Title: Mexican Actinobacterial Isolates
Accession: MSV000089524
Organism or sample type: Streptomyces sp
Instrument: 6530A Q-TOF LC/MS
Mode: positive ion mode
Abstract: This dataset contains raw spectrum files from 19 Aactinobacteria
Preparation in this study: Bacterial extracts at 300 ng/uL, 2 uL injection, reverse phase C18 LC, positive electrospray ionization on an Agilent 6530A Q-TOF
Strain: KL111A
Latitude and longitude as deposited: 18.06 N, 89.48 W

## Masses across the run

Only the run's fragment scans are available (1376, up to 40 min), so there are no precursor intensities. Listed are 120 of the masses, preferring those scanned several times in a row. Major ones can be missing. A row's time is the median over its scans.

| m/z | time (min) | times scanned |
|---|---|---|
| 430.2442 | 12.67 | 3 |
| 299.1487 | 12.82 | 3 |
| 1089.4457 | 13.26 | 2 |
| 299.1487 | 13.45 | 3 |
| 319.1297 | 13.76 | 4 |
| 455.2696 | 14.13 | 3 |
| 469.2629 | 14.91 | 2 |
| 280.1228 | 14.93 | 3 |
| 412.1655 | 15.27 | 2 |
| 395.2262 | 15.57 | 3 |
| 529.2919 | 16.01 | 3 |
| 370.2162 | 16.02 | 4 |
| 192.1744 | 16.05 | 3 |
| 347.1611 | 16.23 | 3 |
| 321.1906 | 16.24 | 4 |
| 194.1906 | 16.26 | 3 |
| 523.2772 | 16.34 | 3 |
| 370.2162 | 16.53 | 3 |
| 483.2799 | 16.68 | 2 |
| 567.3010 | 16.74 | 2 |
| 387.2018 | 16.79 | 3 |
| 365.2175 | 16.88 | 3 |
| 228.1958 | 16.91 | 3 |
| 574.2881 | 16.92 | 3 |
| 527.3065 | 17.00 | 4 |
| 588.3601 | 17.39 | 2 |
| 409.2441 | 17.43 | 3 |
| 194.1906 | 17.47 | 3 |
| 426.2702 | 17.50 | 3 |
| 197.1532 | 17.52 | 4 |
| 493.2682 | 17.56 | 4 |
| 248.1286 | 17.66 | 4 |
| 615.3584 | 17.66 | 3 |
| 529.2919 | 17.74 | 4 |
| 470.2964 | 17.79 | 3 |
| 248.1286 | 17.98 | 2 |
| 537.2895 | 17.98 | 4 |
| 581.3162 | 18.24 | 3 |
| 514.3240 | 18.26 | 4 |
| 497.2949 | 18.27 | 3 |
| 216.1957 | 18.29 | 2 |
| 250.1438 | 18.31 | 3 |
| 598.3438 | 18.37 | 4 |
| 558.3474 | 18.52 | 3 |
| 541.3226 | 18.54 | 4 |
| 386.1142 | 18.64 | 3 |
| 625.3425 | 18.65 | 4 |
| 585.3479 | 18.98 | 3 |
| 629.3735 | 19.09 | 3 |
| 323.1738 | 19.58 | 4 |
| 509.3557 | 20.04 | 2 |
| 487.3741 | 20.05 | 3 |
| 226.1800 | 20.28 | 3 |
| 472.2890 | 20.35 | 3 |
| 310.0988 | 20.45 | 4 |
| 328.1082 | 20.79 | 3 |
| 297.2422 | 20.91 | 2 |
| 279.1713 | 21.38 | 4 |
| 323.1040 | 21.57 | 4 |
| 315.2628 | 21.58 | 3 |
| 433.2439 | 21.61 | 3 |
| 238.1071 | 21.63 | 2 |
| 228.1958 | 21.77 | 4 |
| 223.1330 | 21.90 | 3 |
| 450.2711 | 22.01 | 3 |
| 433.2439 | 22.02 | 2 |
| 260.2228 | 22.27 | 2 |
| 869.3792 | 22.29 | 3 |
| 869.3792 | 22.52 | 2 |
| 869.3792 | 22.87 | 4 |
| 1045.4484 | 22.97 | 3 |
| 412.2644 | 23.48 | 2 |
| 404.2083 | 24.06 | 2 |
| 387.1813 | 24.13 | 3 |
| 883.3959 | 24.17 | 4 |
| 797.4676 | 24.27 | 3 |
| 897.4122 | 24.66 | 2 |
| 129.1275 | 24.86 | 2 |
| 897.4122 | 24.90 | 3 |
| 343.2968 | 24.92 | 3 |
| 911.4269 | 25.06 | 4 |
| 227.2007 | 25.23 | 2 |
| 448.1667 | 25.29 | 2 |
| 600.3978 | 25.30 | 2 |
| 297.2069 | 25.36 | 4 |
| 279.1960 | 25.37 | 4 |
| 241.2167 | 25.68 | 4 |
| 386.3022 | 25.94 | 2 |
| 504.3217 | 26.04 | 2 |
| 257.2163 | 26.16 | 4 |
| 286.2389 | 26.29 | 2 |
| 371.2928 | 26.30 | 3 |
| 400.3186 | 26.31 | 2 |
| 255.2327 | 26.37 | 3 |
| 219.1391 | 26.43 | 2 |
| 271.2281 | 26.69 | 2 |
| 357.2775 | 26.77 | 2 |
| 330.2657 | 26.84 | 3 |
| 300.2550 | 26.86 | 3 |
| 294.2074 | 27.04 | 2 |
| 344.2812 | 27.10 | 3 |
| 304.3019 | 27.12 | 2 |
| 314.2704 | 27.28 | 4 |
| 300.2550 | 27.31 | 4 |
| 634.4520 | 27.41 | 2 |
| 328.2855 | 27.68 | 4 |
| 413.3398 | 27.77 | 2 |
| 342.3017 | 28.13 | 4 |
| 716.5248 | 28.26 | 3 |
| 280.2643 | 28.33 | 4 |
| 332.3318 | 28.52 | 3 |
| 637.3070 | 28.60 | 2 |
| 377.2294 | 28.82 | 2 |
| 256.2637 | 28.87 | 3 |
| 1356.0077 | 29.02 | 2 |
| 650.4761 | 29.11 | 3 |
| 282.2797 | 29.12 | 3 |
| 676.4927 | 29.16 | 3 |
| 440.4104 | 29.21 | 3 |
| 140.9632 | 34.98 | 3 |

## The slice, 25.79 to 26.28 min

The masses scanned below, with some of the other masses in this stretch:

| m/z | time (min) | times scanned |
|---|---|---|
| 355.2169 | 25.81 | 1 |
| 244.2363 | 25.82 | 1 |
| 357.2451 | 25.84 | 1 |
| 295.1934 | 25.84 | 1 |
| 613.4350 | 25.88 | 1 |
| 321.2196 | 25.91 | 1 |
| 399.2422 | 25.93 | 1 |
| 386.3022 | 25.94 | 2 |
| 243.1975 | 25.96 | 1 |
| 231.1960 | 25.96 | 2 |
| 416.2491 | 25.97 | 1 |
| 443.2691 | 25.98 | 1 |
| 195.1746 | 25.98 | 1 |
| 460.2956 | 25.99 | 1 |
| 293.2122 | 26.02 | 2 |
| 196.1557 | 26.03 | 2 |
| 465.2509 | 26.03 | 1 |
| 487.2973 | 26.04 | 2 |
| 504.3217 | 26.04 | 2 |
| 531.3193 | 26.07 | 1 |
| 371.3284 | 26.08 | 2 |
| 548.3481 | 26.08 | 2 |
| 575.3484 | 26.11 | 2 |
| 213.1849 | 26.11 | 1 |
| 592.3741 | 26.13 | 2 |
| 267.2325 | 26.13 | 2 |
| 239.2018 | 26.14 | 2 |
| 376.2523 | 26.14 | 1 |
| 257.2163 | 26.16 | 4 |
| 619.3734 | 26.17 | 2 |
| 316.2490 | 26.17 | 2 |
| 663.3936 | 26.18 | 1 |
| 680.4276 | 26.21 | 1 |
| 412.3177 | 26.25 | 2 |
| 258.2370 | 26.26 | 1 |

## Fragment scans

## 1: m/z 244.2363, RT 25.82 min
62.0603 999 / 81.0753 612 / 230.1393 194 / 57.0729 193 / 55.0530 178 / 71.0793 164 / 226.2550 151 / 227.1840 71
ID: Small ions: 62.0603 C2H8NO+, 55.0530 C4H7+.

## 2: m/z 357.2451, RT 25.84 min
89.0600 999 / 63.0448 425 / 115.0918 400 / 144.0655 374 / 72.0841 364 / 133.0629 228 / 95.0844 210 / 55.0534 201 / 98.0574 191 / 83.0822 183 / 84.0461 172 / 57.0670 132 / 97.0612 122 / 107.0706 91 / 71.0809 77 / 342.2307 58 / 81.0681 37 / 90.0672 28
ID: Small ions: 89.0600 C4H9O2+, 84.0461 C4H6NO+, 63.0448 C2H7O2+, 55.0534 C4H7+. Commonly read as 89.0600 (polyethylene glycol unit), 84.0461 (glutamate or glutamine fragment), though other structures fit.

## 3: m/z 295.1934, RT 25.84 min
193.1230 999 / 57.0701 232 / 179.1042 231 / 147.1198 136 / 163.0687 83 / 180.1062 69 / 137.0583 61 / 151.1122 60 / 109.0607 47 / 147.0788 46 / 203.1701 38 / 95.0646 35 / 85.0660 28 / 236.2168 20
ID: Formula candidates: C17H27O4+, score 0.17; C14H31O4S+, score 0.08. Small ions: 57.0701 C4H9+.

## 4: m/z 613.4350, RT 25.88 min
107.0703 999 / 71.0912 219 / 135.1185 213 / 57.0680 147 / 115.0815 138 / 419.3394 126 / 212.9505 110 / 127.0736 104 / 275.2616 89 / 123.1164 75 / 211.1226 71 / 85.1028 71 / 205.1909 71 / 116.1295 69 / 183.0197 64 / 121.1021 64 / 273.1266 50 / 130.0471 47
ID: Small ions: 121.1021 C9H13+, 85.1028 C6H13+, 57.0680 C4H9+.

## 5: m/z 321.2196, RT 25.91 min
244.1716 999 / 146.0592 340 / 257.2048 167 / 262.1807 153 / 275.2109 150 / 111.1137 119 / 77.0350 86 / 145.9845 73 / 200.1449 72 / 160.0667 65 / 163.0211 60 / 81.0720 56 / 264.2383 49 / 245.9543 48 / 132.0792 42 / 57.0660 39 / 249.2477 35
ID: Formula candidates: C18H29N2O3+, score 0.57. Top candidate: [M+H]+ of C18H28N2O3. Assuming C18H29N2O3+: assigned ions: 275.2109 C17H27N2O+, 262.1807 C16H24NO2+, 244.1716 C16H22NO+, 200.1449 C14H18N+, 146.0592 C9H8NO+, 132.0792 C9H10N+. Losses from the precursor: CH2O2 to 275.2109, CH2O2 + H2O to 257.2048.

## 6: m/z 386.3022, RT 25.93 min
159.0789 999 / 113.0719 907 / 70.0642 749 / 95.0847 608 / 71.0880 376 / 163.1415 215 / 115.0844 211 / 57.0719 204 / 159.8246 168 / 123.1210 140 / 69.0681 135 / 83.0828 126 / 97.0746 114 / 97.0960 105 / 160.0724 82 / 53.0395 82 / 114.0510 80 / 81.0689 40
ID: Tentative: Citrulline-C14:0 (C20H39N3O4, [M+H]+), CCCCCCCCCCCCCC(=O)NC(CCCNC(N)=O)C(=O)O, or a close isomer. The spectrum does not place double bonds or branches.
Peaks: 115.0844 C5H11N2O+; 113.0719 C5H9N2O+; 97.0746 C5H9N2+; 95.0847 C7H11+; 81.0689 C6H9+; 70.0642 C4H8N+; 69.0681 C5H9+

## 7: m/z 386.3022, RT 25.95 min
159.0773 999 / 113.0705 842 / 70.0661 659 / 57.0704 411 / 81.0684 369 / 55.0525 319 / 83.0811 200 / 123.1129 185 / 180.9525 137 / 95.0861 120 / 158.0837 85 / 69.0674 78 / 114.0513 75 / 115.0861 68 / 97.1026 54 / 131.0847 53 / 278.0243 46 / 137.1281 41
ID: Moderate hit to Citrulline-C14:0, CCCCCCCCCCCCCC(=O)NC(CCCNC(N)=O)C(=O)O; C20H39N3O4 as [M+H]+. The formula is firmer than the structure. Branching and double-bond position are not determined by this spectrum.
Peaks: 159.0773 C6H11N2O3+; 115.0861 C5H11N2O+; 113.0705 C5H9N2O+; 97.1026 C7H13+; 95.0861 C7H11+; 81.0684 C6H9+; 70.0661 C4H8N+; 57.0704 C4H9+; 55.0525 C4H7+

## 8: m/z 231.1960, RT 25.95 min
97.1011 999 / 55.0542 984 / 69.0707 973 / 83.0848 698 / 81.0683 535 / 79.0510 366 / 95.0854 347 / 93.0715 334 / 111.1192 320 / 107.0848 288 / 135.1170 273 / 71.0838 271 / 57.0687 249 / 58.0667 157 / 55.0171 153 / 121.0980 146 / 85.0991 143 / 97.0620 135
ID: Ion C13H27O3+, likely [M+H]+ of C13H26O3; structure open. Confidence 0.95.
Peaks: 135.1170 C10H15+; 107.0848 C8H11+; 97.1011 C7H13+; 95.0854 C7H11+; 93.0715 C7H9+; 85.0991 C6H13+; 83.0848 C6H11+; 81.0683 C6H9+; 71.0838 C5H11+; 69.0707 C5H9+; 57.0687 C4H9+; 55.0542 C4H7+; 55.0171 C3H3O+
Candidates for C13H26O3 [M+H]+, with the chance of each: 3-Hydroxytridecanoic acid, CCCCCCCCCCC(O)CC(=O)O: 0.10; 13-Hydroxytridecanoic acid, O=C(O)CCCCCCCCCCCCO: 0.07; 8-hydroxytridecanoic acid, CCCCCC(O)CCCCCCC(=O)O: 0.04; 7-hydroxytridecanoic acid, CCCCCCC(O)CCCCCC(=O)O: 0.03; not listed: 0.76

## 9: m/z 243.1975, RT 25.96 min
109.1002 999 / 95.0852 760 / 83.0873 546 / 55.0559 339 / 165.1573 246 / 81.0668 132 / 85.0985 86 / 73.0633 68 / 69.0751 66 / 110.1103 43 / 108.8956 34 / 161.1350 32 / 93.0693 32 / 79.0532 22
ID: Ion C14H27O3+, likely [M+H]+ of C14H26O3; structure open. Confidence 0.86.
Peaks: 109.1002 C8H13+; 95.0852 C7H11+; 73.0633 C4H9O+; 55.0559 C4H7+

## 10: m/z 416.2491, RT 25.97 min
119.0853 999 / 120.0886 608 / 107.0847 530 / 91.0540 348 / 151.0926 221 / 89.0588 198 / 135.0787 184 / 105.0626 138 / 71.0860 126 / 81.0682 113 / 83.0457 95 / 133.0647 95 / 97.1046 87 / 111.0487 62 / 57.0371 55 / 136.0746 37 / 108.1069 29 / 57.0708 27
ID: Small ions: 89.0588 C4H9O2+, 71.0860 C5H11+. Commonly read as 89.0588 (polyethylene glycol unit), though other structures fit.

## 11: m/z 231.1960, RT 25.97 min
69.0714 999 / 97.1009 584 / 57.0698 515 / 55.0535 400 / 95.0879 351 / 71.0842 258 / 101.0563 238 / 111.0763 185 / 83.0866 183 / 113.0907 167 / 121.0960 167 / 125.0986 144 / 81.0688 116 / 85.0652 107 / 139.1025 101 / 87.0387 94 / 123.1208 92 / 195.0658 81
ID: Ion C13H27O3+, likely [M+H]+ of C13H26O3; structure open. Confidence 0.93.
Peaks: 97.1009 C7H13+; 85.0652 C5H9O+; 83.0866 C6H11+; 81.0688 C6H9+; 71.0842 C5H11+; 69.0714 C5H9+; 57.0698 C4H9+; 55.0535 C4H7+
Candidates for C13H26O3 [M+H]+, with the chance of each: 3-Hydroxytridecanoic acid, CCCCCCCCCCC(O)CC(=O)O: 0.10; 13-Hydroxytridecanoic acid, O=C(O)CCCCCCCCCCCCO: 0.07; 8-hydroxytridecanoic acid, CCCCCC(O)CCCCCCC(=O)O: 0.04; 7-hydroxytridecanoic acid, CCCCCCC(O)CCCCCC(=O)O: 0.03; not listed: 0.76

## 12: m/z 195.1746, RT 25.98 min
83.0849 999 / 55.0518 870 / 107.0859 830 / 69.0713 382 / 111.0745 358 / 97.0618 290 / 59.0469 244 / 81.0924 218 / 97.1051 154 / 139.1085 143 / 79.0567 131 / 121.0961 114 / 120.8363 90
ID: Ion C13H23O+, likely [M+H]+ of C13H22O; structure open. Some main peaks are unassigned, so the spectrum may be mixed.

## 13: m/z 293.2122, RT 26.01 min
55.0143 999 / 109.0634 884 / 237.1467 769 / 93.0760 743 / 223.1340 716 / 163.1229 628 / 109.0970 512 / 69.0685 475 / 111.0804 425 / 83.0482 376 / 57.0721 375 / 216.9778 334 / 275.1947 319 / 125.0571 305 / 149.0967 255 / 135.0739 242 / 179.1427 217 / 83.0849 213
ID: The ion is C18H29O3+. A better scan would help confirm this. Some main peaks are unassigned, so the spectrum may be mixed.

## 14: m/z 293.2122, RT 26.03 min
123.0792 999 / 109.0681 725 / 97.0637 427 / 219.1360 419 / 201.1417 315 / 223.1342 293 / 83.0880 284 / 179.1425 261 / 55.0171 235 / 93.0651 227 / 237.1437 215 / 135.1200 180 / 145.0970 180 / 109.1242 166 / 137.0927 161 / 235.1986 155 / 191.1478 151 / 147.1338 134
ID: Tentative composition C18H29O3+.

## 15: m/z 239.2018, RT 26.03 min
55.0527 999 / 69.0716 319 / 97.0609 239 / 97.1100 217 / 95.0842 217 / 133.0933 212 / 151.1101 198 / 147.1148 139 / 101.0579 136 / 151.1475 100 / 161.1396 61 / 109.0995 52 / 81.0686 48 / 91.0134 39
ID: Ion C15H27O2+, likely [M+H]+ of C15H26O2; structure open. Confidence 0.80.
Peaks: 151.1475 C11H19+ (loss of C4H8O2); 151.1101 C10H15O+ (loss of C5H12O); 109.0995 C8H13+; 101.0579 C5H9O2+; 95.0842 C7H11+; 81.0686 C6H9+; 69.0716 C5H9+; 55.0527 C4H7+
Candidates for C15H26O2 [M+H]+, with the chance of each: 1-oxacyclohexadec-9-en-2-one, O=C1CCCCCCC=CCCCCCCO1: 0.34; 1-oxacyclohexadec-5-en-2-one, O=C1CCC=CCCCCCCCCCCO1: 0.11; not listed: 0.55

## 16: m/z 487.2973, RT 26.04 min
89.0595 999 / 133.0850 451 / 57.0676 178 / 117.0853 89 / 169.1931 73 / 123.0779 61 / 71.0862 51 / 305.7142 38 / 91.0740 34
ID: [M+H]+ of C22H46O9S; a weak lead is C12-alkyl-5-ethoxy-sulfate, CCCCCCCCCCCCOCCOCCOCCOCCOCCOS(=O)(=O)O or something close to it. Confidence 0.64. Likely class: Organic sulfuric acids and derivatives.
Peaks: 169.1931 C12H25+; 133.0850 C6H13O3+; 89.0595 C4H9O2+; 71.0862 C5H11+

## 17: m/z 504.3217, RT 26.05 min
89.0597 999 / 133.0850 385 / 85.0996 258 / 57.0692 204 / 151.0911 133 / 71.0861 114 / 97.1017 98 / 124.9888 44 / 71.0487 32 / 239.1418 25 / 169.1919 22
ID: Elutes with scan 16, and together they fit one molecule, C22H46O9S, as [M+H]+ there and [M+NH4]+ here. That would make the ion C22H50NO9S+.
Peaks: 133.0850 C6H13O3+; 124.9888 C2H5O4S+; 97.1017 C7H13+; 89.0597 C4H9O2+; 85.0996 C6H13+; 71.0861 C5H11+; 57.0692 C4H9+
Candidates for C22H46O9S [M+NH4]+, with the chance of each: C12-alkyl-5-ethoxy-sulfate, CCCCCCCCCCCCOCCOCCOCCOCCOCCOS(=O)(=O)O: 0.41; not listed: 0.59

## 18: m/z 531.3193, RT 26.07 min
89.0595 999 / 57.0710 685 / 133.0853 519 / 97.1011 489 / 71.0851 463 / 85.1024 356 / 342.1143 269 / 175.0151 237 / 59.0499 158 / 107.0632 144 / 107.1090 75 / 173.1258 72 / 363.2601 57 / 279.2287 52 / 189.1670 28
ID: [M+H]+ of C24H50O10S; a weak lead is CCCCCCCCCCCCOCCOCCOCCOCCOCCOCCOS(=O)(=O)O or something close to it. Confidence 0.69.
Peaks: 279.2287 C18H31O2+; 133.0853 C6H13O3+; 97.1011 C7H13+; 89.0595 C4H9O2+; 85.1024 C6H13+; 71.0851 C5H11+; 59.0499 C3H7O+; 57.0710 C4H9+

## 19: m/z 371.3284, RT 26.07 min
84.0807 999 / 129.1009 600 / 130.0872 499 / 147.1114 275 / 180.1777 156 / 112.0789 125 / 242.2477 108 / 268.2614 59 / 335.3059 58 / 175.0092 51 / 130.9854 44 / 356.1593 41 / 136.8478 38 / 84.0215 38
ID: C21H42N2O3, [M+H]+, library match (level 2). SMILES CCCCCCCCCCCCCCC(=O)NC(CCCCN)C(=O)O Chain isomers are possible.
Peaks: 335.3059 C21H39N2O+ (loss of 2 H2O); 268.2614 C17H34NO+; 242.2477 C15H32NO+; 147.1114 C6H15N2O2+; 130.0872 C6H12NO2+; 129.1009 C6H13N2O+; 84.0807 C5H10N+

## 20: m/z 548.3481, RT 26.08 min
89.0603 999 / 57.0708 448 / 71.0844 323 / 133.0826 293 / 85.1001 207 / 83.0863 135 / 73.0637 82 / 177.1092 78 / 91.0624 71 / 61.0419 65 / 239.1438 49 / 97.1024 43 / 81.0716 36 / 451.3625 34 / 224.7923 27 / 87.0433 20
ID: Appears at about the same time as scan 18, and the two masses fit one molecule, C24H50O10S, as [M+H]+ there and [M+NH4]+ here. [M+NH4]+ of C24H50O10S; a weak lead is CCCCCCCCCCCCOCCOCCOCCOCCOCCOCCOS(=O)(=O)O or something close to it. Confidence 0.55. Likely class: Organic sulfuric acids and derivatives.
Peaks: 97.1024 C7H13+; 89.0603 C4H9O2+; 85.1001 C6H13+; 83.0863 C6H11+; 73.0637 C4H9O+; 71.0844 C5H11+; 57.0708 C4H9+

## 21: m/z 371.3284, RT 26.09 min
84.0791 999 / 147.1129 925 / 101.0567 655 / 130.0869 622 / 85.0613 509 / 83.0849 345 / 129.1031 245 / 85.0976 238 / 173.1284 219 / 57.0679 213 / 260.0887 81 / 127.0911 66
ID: The ion is C21H43N2O3+. Confidence 0.97.
Peaks: 173.1284 C8H17N2O2+; 147.1129 C6H15N2O2+; 130.0869 C6H12NO2+; 129.1031 C6H13N2O+; 84.0791 C5H10N+; 83.0849 C6H11+; 57.0679 C4H9+

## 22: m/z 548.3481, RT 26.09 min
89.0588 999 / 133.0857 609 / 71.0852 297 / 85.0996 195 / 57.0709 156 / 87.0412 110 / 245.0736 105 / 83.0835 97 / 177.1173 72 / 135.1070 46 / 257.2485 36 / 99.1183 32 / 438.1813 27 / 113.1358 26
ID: Appears at about the same time as scan 18, and together they fit one molecule, C24H50O10S, as [M+H]+ there and [M+NH4]+ here. [M+NH4]+ of C24H50O10S; a weak lead is CCCCCCCCCCCCOCCOCCOCCOCCOCCOCCOS(=O)(=O)O or something close to it. Confidence 0.54. Likely class: Organic sulfuric acids and derivatives. A better scan would help confirm this.
Peaks: 133.0857 C6H13O3+; 89.0588 C4H9O2+; 85.0996 C6H13+; 83.0835 C6H11+; 71.0852 C5H11+; 57.0709 C4H9+

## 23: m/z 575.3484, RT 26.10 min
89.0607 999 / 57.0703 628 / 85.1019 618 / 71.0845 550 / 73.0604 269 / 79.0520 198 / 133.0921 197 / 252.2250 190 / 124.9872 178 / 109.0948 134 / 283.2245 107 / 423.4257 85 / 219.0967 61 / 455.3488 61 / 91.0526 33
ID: The ion is C26H55O11S+. Another ion of the same compound would help confirm this. Confidence 0.95.
Peaks: 283.2245 C17H31O3+; 89.0607 C4H9O2+; 85.1019 C6H13+; 71.0845 C5H11+; 57.0703 C4H9+

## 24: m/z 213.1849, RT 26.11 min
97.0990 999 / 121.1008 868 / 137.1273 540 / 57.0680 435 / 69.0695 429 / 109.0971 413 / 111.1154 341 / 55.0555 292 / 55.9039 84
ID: Tentative composition C13H25O2+. Some main peaks are unassigned, so the spectrum may be mixed.

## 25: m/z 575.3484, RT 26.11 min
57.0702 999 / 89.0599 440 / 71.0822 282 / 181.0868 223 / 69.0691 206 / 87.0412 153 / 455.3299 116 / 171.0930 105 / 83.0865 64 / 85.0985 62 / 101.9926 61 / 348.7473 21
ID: The ion is C26H55O11S+. Another ion of the same compound would help confirm this. Confidence 0.94.
Peaks: 89.0599 C4H9O2+; 83.0865 C6H11+; 69.0691 C5H9+; 57.0702 C4H9+

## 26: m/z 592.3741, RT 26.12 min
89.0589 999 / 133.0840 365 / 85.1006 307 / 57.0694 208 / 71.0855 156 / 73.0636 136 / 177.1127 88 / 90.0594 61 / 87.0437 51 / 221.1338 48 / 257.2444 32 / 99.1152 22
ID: [M+NH4]+ of C26H54O11S; a weak lead is CCCCCCCCCCCCOCCOCCOCCOCCOCCOCCOCCOS(=O)(=O)O or something close to it. Confidence 0.62. Likely class: Organic sulfuric acids and derivatives.
Peaks: 177.1127 C8H17O4+; 133.0840 C6H13O3+; 89.0589 C4H9O2+; 87.0437 C4H7O2+; 85.1006 C6H13+; 73.0636 C4H9O+; 71.0855 C5H11+; 57.0694 C4H9+

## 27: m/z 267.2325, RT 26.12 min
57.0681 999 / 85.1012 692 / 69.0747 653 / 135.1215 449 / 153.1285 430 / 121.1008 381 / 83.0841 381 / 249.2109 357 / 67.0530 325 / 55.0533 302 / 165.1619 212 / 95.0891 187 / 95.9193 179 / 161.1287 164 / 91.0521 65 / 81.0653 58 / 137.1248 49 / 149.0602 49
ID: Tentative composition C17H31O2+. Confidence 0.79.
Peaks: 165.1619 C12H21+; 153.1285 C10H17O+; 121.1008 C9H13+; 91.0521 C7H7+; 85.1012 C6H13+; 83.0841 C6H11+; 67.0530 C5H7+; 57.0681 C4H9+; 55.0533 C4H7+

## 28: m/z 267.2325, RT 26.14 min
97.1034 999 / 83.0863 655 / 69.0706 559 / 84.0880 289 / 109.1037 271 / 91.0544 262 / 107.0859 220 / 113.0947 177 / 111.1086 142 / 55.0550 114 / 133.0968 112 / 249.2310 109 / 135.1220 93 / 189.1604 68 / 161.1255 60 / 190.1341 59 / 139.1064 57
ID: Tentative composition C17H31O2+. Confidence 0.85.
Peaks: 113.0947 C7H13O+; 107.0859 C8H11+; 91.0544 C7H7+; 83.0863 C6H11+; 69.0706 C5H9+; 55.0550 C4H7+

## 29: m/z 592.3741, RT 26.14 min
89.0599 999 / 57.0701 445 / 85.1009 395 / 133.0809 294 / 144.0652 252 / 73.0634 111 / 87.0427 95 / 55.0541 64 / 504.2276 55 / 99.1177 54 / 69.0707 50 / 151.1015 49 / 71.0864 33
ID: The ion is C26H58NO11S+. Confidence 0.98. Likely class: Organic sulfuric acids and derivatives.
Peaks: 99.1177 C7H15+; 89.0599 C4H9O2+; 87.0427 C4H7O2+; 85.1009 C6H13+; 73.0634 C4H9O+; 69.0707 C5H9+; 57.0701 C4H9+; 55.0541 C4H7+

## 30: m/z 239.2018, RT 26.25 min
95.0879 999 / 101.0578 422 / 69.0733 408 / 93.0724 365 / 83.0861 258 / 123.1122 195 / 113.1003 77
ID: Tentative composition C15H27O2+. Some main peaks are unassigned, so the spectrum may be mixed.

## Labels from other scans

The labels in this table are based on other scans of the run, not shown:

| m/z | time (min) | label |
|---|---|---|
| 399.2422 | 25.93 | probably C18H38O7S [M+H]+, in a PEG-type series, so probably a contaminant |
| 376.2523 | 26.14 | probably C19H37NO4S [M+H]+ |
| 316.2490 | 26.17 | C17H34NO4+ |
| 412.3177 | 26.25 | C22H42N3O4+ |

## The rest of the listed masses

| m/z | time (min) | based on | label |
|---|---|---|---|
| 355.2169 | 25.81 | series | likely an ethoxylated polymer, in a series with steps of C2H4O |
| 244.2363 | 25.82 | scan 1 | unknown |
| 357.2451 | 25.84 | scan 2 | unknown |
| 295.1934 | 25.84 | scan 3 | unknown |
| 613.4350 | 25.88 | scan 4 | unknown |
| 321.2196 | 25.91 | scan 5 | unknown |
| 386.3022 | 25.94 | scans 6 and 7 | tentatively Citrulline-C14:0 or an isomer, C20H39N3O4 [M+H]+ |
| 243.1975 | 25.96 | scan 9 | probably C14H26O3 [M+H]+ |
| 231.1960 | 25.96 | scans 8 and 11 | probably C13H26O3 [M+H]+ |
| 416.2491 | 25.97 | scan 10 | unknown |
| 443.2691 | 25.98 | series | likely an ethoxylated polymer, in a series with steps of C2H4O |
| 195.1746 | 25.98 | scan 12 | probably C13H22O [M+H]+ (the spectrum may be mixed) |
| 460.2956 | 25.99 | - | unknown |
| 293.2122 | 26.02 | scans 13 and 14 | probably C18H29O3+ (the spectrum may be mixed) |
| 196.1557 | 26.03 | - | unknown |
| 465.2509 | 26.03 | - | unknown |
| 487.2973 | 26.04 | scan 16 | tentatively C12-alkyl-5-ethoxy-sulfate or an isomer, C22H46O9S [M+H]+, usually a lab contaminant |
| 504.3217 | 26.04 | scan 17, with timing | probably [M+NH4]+ of the molecule that gives 487.2973 (tentatively C12-alkyl-5-ethoxy-sulfate or an isomer), usually a lab contaminant |
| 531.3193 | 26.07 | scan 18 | tentatively CCCCCCCCCCCCOCCOCCOCCOCCOCCOCCOS(=O)(=O)O or an isomer, C24H50O10S [M+H]+, usually a lab contaminant |
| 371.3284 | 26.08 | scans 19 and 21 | putatively CCCCCCCCCCCCCCC(=O)NC(CCCCN)C(=O)O or an isomer, C21H42N2O3 [M+H]+ |
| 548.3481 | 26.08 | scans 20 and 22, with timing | probably [M+NH4]+ of the molecule that gives 531.3193 (tentatively CCCCCCCCCCCCOCCOCCOCCOCCOCCOCCOS(=O)(=O)O or an isomer), usually a lab contaminant |
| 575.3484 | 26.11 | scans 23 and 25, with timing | probably [M+H]+ of the molecule that gives 592.3741 (tentatively CCCCCCCCCCCCOCCOCCOCCOCCOCCOCCOCCOS(=O)(=O)O or an isomer), usually a lab contaminant |
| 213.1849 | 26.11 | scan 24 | tentatively C13H25O2+ (the spectrum may be mixed) |
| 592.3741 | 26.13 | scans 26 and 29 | tentatively CCCCCCCCCCCCOCCOCCOCCOCCOCCOCCOCCOS(=O)(=O)O or an isomer, C26H54O11S [M+NH4]+, usually a lab contaminant |
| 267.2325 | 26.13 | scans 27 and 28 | tentatively C17H31O2+ |
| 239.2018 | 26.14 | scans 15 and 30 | probably C15H26O2 [M+H]+ |
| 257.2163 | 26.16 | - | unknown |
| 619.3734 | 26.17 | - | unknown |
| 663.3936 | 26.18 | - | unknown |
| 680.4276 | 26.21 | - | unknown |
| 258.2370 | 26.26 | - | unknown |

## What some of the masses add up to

- At 26.04 min, 2 masses probably come from one molecule, tentatively C12-alkyl-5-ethoxy-sulfate or an isomer (C22H46O9S), usually a lab contaminant: 487.2973 [M+H]+ and 504.3217 [M+NH4]+.
- At 26.07 min, 2 masses probably come from one molecule, tentatively CCCCCCCCCCCCOCCOCCOCCOCCOCCOCCOS(=O)(=O)O or an isomer (C24H50O10S), usually a lab contaminant: 531.3193 [M+H]+ and 548.3481 [M+NH4]+.
- At 26.13 min, 2 masses probably come from one molecule, tentatively CCCCCCCCCCCCOCCOCCOCCOCCOCCOCCOCCOS(=O)(=O)O or an isomer (C26H54O11S), usually a lab contaminant: 592.3741 [M+NH4]+ and 575.3484 [M+H]+.